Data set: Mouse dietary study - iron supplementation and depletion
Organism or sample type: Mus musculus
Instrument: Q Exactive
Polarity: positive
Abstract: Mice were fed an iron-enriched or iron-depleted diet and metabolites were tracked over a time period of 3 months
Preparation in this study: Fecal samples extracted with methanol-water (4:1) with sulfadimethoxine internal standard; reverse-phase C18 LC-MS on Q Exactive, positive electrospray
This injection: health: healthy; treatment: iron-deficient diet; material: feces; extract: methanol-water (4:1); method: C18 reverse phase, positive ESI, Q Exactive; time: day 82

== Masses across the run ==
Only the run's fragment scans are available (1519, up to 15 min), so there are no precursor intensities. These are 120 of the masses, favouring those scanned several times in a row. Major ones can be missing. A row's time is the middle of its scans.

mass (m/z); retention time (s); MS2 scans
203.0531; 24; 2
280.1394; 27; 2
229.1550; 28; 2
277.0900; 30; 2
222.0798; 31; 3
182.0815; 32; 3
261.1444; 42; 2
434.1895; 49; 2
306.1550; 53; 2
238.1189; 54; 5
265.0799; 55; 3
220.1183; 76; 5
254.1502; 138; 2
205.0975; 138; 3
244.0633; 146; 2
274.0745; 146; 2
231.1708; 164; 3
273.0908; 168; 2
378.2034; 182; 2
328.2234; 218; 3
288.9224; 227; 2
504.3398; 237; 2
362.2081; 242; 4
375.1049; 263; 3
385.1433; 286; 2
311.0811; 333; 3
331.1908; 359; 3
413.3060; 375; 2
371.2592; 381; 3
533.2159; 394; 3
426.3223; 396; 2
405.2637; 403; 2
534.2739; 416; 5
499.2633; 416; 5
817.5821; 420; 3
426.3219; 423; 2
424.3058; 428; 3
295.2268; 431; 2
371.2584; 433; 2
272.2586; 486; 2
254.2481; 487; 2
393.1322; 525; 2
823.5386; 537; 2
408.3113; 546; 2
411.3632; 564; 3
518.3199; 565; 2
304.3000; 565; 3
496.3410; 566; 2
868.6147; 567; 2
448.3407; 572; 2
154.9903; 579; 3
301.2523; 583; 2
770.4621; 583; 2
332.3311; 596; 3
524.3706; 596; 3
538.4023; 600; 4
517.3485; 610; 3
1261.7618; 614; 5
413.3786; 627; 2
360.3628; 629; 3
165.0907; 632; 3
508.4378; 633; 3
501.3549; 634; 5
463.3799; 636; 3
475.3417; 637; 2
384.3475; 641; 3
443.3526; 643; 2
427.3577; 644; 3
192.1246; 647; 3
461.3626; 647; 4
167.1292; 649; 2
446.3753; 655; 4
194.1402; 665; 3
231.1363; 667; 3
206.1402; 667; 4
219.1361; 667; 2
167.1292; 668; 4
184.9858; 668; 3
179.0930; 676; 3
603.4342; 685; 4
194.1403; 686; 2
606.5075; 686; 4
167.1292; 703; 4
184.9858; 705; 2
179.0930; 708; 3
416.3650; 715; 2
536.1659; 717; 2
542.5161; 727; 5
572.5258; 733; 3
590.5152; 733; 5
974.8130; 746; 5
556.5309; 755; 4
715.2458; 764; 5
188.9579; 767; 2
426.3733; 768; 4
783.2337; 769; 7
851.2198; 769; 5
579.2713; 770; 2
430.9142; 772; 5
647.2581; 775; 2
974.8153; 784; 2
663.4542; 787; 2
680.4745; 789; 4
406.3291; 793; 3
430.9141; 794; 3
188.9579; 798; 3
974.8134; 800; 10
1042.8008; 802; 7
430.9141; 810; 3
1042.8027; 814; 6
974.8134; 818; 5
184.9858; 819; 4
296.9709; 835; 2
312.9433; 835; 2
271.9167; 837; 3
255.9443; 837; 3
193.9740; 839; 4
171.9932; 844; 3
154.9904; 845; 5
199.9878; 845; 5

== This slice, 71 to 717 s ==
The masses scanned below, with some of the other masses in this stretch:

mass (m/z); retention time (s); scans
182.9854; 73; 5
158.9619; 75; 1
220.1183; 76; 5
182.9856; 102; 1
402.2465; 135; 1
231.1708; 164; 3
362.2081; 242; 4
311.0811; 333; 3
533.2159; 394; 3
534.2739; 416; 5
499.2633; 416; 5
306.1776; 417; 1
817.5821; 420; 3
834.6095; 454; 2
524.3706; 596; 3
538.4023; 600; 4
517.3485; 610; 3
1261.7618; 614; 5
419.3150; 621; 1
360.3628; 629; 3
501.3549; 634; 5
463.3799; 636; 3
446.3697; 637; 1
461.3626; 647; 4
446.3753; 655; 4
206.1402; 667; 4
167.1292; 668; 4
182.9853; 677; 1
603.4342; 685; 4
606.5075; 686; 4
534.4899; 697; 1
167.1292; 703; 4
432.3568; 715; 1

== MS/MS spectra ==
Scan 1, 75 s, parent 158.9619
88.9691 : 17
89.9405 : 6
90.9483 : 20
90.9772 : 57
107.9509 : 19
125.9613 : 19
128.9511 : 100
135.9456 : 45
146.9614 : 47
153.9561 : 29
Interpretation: Reads as salt cluster ion. (p = 0.80)

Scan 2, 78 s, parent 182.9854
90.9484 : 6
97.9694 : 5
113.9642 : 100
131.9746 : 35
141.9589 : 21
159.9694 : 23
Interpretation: Reads as inorganic or metal-containing ion. (p = 0.80)

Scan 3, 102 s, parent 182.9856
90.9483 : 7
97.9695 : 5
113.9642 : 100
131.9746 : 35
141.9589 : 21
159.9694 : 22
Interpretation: Reads as inorganic or metal-containing ion. (p = 0.80)

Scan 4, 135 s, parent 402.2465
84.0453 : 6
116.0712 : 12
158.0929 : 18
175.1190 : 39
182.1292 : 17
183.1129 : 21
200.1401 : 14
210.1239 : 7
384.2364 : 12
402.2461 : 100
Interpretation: Tentatively glutaminylvalylarginine, CC(C)C(NC(=O)C(N)CCC(N)=O)C(=O)NC(CCCN=C(N)N)C(=O)O or a related isomer (C16H31N7O5, [M+H]+). (p = 0.62).
Assigned peaks: 84.0453: C4H6NO+; 116.0712: C5H10NO2+; 158.0929: C6H12N3O2+; 175.1190: C6H15N4O2+; 182.1292: C9H16N3O+; 183.1129: C9H15N2O2+; 200.1401: C9H18N3O2+; 210.1239: C10H16N3O2+; 384.2364: C16H30N7O4+ (H2O lost); 402.2461: precursor

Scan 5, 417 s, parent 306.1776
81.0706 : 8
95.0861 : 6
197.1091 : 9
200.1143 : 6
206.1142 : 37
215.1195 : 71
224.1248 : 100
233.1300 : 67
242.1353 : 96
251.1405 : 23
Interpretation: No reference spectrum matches. No confident formula. Fragments with one fitting formula: 95.0861 C7H11+, 81.0706 C6H9+.

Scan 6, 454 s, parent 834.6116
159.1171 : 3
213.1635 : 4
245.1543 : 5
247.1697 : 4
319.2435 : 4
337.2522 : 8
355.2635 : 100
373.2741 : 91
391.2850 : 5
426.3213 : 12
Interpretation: [2M+NH4]+ of C24H40O5; best candidate, uncertain: Muricholic acid, CC(CCC(=O)O)C1CCC2C3C(O)C(O)C4CC(O)CCC4(C)C3CCC12C. Another ion of the same compound would help confirm this. (p = 0.61).
Assigned peaks: 245.1543: C16H21O2+; 337.2522: C24H33O+; 355.2635: C24H35O2+; 373.2741: C24H37O3+; 391.2850: C24H39O4+; 426.3213: C24H44NO5+

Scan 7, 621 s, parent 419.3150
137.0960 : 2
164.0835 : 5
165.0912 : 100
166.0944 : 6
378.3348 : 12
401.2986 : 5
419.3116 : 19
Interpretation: Likely formula C26H42O4 ([M+H]+, ion C26H43O4+). (p = 0.75).
Assigned peaks: 165.0912: C10H13O2+
Candidates for C26H42O4 [M+H]+, with the chance of each: 11'-Carboxy-alpha-chromanol, Cc1c(C)c2c(c(C)c1O)CCC(C)(CCCC(C)CCCC(C)CCC(=O)O)O2: 0.50; CCCCCCOCCCCCCC(=O)C1(C)CCc2c(C)c(O)c(C)c(C)c2O1: 0.03; something else: 0.47

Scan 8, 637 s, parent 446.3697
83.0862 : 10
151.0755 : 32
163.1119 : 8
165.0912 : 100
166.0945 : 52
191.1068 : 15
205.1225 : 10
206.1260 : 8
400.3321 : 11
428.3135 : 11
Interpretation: Best ion formula, uncertain: C29H49O3+. The selected precursor is its M+1 isotope peak. (p = 0.87)

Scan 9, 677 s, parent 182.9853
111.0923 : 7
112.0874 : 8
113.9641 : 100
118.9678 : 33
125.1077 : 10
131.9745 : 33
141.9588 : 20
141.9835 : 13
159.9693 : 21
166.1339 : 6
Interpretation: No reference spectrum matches. No confident formula.

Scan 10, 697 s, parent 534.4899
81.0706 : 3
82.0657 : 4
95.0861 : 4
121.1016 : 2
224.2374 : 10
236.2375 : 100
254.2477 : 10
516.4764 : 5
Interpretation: A weak lead: Cer 34:3;O2, C34H63NO3, [M+H]+. (p = 0.67).
Assigned peaks: 82.0657: C5H8N+; 224.2374: C15H30N+; 236.2375: C16H30N+; 254.2477: C16H32NO+

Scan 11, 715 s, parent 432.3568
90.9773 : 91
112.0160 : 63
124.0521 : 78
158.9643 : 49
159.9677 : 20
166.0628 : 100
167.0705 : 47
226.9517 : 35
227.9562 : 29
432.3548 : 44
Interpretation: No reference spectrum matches. No confident formula.

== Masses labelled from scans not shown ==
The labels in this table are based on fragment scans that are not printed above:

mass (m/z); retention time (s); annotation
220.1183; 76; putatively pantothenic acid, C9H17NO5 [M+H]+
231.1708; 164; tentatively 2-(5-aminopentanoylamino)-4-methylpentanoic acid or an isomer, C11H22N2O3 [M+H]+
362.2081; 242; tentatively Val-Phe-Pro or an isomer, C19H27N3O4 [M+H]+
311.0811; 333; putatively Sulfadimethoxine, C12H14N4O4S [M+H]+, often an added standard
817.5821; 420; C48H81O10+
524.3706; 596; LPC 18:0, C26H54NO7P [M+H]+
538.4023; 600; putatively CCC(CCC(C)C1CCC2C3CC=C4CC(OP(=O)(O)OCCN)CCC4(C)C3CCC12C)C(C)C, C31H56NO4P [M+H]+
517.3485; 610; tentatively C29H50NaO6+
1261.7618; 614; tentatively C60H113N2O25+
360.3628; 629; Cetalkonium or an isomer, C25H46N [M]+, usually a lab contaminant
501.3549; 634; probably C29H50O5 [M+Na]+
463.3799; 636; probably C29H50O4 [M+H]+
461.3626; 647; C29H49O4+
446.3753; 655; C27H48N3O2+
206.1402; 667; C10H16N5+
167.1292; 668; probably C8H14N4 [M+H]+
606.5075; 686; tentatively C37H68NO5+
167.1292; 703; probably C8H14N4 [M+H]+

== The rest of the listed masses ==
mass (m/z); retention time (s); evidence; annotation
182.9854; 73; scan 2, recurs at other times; probably an inorganic or metal-containing ion (perhaps background, or a peak's tail)
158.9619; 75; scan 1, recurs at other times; probably a salt cluster ion (perhaps background, or a peak's tail)
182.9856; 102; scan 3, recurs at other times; probably an inorganic or metal-containing ion (perhaps background, or a peak's tail)
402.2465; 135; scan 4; tentatively glutaminylvalylarginine or an isomer, C16H31N7O5 [M+H]+
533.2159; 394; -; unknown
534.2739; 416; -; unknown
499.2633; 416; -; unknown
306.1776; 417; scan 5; unknown
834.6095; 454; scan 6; tentatively Muricholic acid, C24H40O5 [2M+NH4]+
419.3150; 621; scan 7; probably C26H42O4 [M+H]+
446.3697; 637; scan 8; perhaps an isotope peak of C29H49O3+
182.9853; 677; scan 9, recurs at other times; unknown (perhaps background, or a peak's tail)
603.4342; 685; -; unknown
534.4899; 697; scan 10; tentatively Cer 34:3;O2, C34H63NO3 [M+H]+
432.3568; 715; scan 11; unknown